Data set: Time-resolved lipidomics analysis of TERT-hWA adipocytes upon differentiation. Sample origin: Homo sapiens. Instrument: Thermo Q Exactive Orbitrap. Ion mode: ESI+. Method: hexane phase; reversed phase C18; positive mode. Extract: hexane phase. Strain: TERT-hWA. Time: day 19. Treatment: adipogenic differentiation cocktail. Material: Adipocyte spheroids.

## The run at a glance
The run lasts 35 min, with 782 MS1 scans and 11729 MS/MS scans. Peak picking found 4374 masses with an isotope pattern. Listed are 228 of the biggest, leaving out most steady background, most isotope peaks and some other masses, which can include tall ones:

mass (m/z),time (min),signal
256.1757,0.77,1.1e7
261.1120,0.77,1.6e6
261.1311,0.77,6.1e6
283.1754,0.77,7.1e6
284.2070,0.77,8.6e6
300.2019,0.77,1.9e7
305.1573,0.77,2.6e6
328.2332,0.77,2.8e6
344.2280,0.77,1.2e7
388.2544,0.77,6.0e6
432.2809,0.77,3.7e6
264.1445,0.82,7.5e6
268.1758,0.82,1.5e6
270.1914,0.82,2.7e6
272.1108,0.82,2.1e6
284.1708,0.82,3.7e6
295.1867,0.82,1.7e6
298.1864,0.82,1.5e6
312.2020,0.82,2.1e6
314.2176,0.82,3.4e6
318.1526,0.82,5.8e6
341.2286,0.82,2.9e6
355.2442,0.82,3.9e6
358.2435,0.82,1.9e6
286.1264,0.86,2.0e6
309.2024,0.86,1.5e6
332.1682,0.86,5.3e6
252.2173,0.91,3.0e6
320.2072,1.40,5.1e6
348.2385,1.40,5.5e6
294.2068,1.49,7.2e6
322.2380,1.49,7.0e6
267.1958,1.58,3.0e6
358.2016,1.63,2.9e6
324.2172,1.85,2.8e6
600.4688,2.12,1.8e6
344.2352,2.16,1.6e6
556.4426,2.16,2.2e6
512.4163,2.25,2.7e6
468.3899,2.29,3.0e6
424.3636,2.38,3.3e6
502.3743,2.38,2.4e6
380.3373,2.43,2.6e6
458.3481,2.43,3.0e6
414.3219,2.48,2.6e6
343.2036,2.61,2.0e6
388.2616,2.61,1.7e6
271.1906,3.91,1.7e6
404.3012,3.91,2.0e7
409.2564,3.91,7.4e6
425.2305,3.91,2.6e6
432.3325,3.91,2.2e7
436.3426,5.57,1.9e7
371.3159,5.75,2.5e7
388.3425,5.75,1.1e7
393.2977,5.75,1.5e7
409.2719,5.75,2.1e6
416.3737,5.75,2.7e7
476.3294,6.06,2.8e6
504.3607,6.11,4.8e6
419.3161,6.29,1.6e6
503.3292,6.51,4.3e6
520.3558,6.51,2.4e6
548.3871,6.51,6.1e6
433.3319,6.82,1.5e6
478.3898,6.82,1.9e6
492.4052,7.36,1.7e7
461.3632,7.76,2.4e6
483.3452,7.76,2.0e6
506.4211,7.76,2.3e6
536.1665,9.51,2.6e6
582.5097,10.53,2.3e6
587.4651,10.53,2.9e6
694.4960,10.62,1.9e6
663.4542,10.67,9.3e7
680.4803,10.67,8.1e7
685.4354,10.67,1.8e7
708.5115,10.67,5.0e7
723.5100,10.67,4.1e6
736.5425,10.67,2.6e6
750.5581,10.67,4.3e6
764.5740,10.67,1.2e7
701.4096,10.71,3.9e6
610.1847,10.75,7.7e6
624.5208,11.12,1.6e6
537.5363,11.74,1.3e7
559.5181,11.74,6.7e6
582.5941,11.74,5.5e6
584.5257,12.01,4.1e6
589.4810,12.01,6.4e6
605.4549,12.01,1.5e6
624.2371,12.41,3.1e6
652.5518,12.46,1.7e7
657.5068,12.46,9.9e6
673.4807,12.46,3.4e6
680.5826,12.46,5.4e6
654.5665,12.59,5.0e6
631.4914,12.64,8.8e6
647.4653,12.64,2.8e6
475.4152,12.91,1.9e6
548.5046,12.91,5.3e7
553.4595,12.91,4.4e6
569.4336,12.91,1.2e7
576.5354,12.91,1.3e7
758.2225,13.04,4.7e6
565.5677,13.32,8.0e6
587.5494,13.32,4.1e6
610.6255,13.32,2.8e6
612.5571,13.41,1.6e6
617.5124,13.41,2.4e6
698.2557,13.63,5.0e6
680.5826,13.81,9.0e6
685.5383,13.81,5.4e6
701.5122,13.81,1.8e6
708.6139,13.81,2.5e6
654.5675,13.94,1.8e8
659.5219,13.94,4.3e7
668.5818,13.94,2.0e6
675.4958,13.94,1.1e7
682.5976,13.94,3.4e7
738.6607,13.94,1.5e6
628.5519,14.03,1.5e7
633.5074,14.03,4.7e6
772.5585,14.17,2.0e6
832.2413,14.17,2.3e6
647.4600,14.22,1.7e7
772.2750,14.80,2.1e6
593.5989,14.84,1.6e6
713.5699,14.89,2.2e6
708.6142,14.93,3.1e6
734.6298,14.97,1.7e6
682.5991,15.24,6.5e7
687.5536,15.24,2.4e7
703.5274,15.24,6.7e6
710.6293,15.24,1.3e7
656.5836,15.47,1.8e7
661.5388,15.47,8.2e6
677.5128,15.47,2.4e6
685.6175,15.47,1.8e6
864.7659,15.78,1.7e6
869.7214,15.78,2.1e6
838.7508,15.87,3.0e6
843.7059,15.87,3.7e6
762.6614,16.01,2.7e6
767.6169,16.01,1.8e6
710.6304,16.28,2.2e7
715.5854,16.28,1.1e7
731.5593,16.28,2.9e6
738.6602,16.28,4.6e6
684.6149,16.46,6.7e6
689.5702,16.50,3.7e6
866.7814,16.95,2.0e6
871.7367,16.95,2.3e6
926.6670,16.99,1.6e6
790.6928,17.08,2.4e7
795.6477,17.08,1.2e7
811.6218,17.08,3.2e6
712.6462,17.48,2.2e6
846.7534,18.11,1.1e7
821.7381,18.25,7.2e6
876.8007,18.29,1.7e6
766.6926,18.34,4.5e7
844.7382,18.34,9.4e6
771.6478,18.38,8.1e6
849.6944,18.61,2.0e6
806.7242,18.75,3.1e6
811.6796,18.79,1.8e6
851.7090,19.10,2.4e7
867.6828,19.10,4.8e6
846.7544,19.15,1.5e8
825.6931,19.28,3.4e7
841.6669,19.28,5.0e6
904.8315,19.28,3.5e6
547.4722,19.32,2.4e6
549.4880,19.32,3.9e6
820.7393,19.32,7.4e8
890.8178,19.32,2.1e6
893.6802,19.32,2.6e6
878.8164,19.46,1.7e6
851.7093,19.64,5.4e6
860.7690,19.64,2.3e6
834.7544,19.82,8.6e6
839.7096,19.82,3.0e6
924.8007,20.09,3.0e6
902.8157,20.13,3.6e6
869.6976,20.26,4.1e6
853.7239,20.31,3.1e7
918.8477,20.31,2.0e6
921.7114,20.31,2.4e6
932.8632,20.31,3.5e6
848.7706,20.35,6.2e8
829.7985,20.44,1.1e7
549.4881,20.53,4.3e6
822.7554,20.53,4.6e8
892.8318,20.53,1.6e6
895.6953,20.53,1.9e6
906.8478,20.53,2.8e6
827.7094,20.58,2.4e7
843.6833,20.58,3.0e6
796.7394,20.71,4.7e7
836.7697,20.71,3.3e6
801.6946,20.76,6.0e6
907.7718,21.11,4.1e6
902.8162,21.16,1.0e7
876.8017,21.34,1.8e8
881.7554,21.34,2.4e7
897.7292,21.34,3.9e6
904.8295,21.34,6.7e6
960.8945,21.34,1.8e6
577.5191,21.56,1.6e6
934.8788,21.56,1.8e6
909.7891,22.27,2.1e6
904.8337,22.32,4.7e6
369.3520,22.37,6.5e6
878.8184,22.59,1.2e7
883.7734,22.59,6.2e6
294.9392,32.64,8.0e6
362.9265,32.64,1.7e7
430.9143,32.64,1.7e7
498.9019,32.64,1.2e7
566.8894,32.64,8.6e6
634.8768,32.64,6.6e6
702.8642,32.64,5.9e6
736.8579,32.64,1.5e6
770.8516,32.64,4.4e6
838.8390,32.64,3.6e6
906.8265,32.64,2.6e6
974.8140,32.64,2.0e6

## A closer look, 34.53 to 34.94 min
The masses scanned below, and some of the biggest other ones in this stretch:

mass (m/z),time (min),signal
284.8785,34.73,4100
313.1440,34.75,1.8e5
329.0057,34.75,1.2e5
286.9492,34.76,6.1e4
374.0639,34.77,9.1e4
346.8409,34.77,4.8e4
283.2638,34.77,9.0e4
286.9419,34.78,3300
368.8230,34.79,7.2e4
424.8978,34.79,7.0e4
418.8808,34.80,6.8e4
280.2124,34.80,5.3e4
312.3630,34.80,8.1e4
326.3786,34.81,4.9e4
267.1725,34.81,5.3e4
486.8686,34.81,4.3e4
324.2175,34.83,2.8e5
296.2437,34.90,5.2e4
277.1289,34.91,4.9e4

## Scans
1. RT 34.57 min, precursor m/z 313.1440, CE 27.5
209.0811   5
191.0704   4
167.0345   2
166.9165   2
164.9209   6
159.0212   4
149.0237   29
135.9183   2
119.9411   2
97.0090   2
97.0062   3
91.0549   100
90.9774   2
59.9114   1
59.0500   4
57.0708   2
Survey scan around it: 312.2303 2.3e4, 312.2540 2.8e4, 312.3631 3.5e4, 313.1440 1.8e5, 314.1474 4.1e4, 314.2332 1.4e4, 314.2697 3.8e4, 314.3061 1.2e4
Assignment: Likely Benzyl butyl phthalate, CCCCOC(=O)c1ccccc1C(=O)OCc1ccccc1 or a close isomer (C19H20O4, [M+H]+).
Peak assignments: 59.0500 C3H7O+; 91.0549 C7H7+; 149.0237 C8H5O3+; 209.0811 C11H13O4+

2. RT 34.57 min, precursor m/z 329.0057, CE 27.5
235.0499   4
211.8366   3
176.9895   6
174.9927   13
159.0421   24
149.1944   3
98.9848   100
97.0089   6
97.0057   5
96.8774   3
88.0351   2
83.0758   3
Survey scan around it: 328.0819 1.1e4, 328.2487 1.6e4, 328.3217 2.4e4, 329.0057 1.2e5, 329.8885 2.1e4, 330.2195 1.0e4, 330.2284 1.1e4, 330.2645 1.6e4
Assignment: Best ion formula, uncertain: C9H19Cl3O4P+. The selected precursor is its M+2 isotope peak.

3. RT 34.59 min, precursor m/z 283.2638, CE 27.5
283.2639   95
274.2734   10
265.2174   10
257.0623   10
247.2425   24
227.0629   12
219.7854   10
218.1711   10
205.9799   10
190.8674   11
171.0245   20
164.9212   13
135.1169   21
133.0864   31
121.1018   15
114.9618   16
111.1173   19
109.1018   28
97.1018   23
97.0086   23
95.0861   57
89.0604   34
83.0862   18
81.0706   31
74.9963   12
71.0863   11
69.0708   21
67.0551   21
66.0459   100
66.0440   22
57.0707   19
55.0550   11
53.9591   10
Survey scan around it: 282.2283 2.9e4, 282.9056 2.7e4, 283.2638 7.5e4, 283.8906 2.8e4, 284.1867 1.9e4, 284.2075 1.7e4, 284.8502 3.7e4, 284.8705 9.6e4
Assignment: Ion C18H35O2+, likely [M+H]+ of C18H34O2; structure open. The spectrum may be mixed.
Peak assignments: 55.0550 C4H7+; 57.0707 C4H9+; 67.0551 C5H7+; 69.0708 C5H9+; 71.0863 C5H11+; 81.0706 C6H9+; 83.0862 C6H11+; 95.0861 C7H11+; 97.1018 C7H13+; 109.1018 C8H13+; 111.1173 C8H15+; 121.1018 C9H13+; 135.1169 C10H15+; 247.2425 C18H31+ (loss of 2 H2O); 283.2639 precursor

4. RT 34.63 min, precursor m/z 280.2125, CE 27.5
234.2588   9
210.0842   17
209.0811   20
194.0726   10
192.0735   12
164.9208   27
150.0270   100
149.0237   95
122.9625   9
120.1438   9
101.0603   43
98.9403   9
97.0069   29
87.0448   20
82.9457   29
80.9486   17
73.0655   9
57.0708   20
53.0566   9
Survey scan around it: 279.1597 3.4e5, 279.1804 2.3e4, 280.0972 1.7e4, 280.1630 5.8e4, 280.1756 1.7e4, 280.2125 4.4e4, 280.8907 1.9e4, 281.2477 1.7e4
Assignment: Best ion formula, uncertain: C13H30NO5+. The spectrum may be mixed.

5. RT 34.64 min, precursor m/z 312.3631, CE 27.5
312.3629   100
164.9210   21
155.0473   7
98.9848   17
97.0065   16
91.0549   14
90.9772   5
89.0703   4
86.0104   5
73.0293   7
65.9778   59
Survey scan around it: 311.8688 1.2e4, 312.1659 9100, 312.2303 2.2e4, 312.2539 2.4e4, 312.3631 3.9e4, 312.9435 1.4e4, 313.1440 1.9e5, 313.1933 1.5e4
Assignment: Low-mass fragments fit 91.0549 C7H7+, 73.0293 C3H5O2+. The spectrum may be mixed.

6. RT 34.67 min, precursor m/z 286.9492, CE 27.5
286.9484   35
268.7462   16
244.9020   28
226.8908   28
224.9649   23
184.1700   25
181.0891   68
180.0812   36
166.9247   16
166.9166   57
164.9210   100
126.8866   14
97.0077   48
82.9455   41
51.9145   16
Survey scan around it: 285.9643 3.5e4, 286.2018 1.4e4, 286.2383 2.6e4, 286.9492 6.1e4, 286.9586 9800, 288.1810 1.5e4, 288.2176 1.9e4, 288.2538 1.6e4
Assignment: Likely inorganic or metal-containing ion. A better scan would help confirm this. The spectrum may be mixed.

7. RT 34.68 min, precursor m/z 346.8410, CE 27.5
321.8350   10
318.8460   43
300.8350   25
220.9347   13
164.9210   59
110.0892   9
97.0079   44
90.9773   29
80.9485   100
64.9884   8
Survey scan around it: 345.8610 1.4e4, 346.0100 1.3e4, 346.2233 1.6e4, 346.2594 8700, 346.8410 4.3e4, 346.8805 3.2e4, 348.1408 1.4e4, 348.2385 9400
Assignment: Likely inorganic or metal-containing ion. The spectrum may be mixed.

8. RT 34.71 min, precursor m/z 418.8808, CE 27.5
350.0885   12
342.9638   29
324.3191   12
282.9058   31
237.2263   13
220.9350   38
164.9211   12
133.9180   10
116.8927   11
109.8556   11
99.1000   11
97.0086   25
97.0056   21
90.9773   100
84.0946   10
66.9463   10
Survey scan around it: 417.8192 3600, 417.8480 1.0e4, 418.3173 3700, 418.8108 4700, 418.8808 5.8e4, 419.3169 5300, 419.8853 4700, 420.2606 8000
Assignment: Likely inorganic or metal-containing ion.

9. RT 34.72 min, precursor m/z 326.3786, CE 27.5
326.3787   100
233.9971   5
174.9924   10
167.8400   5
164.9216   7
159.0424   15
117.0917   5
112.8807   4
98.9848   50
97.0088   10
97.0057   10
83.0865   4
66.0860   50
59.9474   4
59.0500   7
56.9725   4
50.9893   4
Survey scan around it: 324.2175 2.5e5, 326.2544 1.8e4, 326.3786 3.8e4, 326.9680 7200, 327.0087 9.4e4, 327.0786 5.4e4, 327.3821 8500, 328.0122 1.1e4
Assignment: Low-mass fragments fit 117.0917 C6H13O2+, 83.0865 C6H11+. The spectrum may be mixed.

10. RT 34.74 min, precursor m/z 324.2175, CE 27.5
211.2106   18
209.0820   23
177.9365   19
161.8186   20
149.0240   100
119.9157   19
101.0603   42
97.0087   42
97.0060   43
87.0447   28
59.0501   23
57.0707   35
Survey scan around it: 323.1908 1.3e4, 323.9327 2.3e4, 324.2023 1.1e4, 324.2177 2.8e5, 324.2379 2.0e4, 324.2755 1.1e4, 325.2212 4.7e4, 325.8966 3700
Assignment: Ion C18H30NO4+, likely [M+NH4]+ of C18H26O4; structure open. Likely class: Benzene and substituted derivatives.
Ranked candidates for C18H26O4 [M+NH4]+: 2-O-heptyl 1-O-propyl benzene-1,2-dicarboxylate, CCCCCCCOC(=O)c1ccccc1C(=O)OCCC: 16%; CCCOC(=O)c1ccccc1C(=O)OC(C(C)C)C(C)C: 6%; 4-O-heptyl 1-O-propyl benzene-1,4-dicarboxylate, CCCCCCCOC(=O)c1ccc(C(=O)OCCC)cc1: 5%; 3-O-heptyl 1-O-propyl benzene-1,3-dicarboxylate, CCCCCCCOC(=O)c1cccc(C(=O)OCCC)c1: 3%; not listed: 70%
Peak assignments: 57.0707 C4H9+; 59.0501 C3H7O+; 87.0447 C4H7O2+; 101.0603 C5H9O2+; 149.0240 C8H5O3+; 209.0820 C11H13O4+

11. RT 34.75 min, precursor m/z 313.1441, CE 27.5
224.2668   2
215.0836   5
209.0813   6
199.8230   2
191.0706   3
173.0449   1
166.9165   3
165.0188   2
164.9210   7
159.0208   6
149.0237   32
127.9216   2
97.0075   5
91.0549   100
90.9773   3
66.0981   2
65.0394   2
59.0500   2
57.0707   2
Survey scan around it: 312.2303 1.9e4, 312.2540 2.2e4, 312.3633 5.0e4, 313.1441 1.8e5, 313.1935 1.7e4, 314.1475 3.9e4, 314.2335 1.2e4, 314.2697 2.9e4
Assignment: Likely Benzyl butyl phthalate, CCCCOC(=O)c1ccccc1C(=O)OCc1ccccc1 or a close isomer (C19H20O4, [M+H]+).
Peak assignments: 91.0549 C7H7+; 149.0237 C8H5O3+; 209.0813 C11H13O4+

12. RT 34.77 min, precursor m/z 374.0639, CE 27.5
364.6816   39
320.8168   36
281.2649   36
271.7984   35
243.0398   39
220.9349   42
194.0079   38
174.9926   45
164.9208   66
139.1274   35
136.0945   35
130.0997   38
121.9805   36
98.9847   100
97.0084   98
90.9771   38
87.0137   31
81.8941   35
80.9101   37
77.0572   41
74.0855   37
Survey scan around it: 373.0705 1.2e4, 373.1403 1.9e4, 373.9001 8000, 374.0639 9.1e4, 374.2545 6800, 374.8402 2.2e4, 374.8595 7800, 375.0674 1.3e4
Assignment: Likely inorganic or metal-containing ion. A better scan would help confirm this.

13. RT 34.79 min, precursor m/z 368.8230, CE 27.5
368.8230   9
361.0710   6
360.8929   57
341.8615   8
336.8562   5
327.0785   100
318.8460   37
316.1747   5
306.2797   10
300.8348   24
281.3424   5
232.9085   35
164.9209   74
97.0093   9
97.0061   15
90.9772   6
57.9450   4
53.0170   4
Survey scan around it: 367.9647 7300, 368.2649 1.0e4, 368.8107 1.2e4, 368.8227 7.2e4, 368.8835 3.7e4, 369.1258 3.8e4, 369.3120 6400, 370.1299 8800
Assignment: Likely inorganic or metal-containing ion. The spectrum may be mixed.

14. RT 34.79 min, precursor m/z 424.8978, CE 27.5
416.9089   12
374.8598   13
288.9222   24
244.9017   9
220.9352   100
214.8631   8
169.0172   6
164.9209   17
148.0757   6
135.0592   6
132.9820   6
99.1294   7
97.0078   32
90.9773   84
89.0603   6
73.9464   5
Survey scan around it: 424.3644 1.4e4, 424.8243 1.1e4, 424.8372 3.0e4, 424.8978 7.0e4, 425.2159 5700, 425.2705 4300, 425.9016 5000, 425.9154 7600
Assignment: Likely inorganic or metal-containing ion.

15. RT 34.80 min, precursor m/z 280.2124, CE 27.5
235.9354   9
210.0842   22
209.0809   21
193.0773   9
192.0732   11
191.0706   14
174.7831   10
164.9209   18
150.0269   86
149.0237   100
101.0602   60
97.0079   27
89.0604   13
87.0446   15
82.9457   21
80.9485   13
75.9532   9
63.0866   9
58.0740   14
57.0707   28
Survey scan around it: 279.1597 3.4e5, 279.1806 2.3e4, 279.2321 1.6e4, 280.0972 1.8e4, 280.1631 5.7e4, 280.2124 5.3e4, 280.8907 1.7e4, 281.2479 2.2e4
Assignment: Best ion formula, uncertain: C13H30NO5+. The spectrum may be mixed.

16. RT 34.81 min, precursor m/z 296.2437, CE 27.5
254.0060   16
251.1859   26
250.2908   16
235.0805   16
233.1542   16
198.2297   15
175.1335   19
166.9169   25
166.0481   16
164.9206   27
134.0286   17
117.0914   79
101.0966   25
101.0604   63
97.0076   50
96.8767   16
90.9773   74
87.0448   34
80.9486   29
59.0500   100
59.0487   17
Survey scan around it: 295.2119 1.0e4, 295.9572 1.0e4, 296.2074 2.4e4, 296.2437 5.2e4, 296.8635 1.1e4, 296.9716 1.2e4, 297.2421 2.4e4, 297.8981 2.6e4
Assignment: Best ion formula, uncertain: C14H34NO5+. This spectrum alone may not be enough to confirm it. The spectrum may be mixed.

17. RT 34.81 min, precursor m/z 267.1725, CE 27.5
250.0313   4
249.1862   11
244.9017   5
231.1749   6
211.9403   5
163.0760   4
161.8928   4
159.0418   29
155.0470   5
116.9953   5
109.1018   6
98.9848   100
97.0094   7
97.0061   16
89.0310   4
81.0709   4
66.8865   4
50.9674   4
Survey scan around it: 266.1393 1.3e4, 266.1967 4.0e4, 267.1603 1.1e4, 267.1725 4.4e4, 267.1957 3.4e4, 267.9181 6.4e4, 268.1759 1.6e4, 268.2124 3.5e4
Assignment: Low-mass fragments fit 109.1018 C8H13+. The spectrum may be mixed.

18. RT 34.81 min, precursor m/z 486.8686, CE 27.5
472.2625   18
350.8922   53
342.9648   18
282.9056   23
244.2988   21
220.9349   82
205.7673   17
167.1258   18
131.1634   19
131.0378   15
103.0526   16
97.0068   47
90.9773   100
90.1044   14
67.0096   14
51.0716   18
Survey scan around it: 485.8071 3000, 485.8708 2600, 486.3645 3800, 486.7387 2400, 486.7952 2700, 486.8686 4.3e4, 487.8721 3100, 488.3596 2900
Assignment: Likely inorganic or metal-containing ion.

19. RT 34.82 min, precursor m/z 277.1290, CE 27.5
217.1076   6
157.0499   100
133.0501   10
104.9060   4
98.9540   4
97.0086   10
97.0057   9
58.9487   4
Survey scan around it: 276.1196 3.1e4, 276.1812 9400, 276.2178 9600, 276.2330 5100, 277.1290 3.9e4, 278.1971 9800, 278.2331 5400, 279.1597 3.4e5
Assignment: [M+H]+ of C12H20O7, probably Triethyl citrate, CCOC(=O)CC(O)(CC(=O)OCC)C(=O)OCC. Likely class: Carboxylic acids and derivatives.
Ranked candidates for C12H20O7 [M+H]+: Triethyl citrate, CCOC(=O)CC(O)(CC(=O)OCC)C(=O)OCC: 84%; not listed: 16%
Peak assignments: 133.0501 C5H9O4+; 157.0499 C7H9O4+; 217.1076 C10H17O5+ (loss of C2H4O2)

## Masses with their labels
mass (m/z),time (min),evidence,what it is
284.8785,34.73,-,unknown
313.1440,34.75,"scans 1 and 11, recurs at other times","likely Benzyl butyl phthalate or an isomer, C19H20O4 [M+H]+, usually a lab contaminant (perhaps background, or a peak's tail)"
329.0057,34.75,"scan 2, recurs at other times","perhaps an isotope peak of C9H19Cl3O4P+ (perhaps background, or a peak's tail)"
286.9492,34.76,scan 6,probably an inorganic or metal-containing ion
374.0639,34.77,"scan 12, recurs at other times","probably an inorganic or metal-containing ion (perhaps background, or a peak's tail)"
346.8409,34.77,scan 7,probably an inorganic or metal-containing ion
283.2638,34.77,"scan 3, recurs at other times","probably C18H34O2 [M+H]+ (the spectrum may be mixed) (perhaps background, or a peak's tail)"
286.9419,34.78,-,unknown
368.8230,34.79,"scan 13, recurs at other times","probably an inorganic or metal-containing ion (perhaps background, or a peak's tail)"
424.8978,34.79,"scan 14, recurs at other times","probably an inorganic or metal-containing ion (perhaps background, or a peak's tail)"
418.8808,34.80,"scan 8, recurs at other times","probably an inorganic or metal-containing ion (perhaps background, or a peak's tail)"
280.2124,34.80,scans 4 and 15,tentatively C13H30NO5+ (the spectrum may be mixed)
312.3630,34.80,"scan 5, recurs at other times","unknown (perhaps background, or a peak's tail)"
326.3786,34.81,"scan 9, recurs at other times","unknown (perhaps background, or a peak's tail)"
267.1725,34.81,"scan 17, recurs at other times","unknown (perhaps background, or a peak's tail)"
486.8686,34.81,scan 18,probably an inorganic or metal-containing ion
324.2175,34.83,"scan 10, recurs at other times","probably C18H26O4 [M+NH4]+ (perhaps background, or a peak's tail)"
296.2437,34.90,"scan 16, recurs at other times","tentatively C14H34NO5+ (the spectrum may be mixed) (perhaps background, or a peak's tail)"
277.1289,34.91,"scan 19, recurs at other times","likely Triethyl citrate, C12H20O7 [M+H]+, usually a lab contaminant (perhaps background, or a peak's tail)"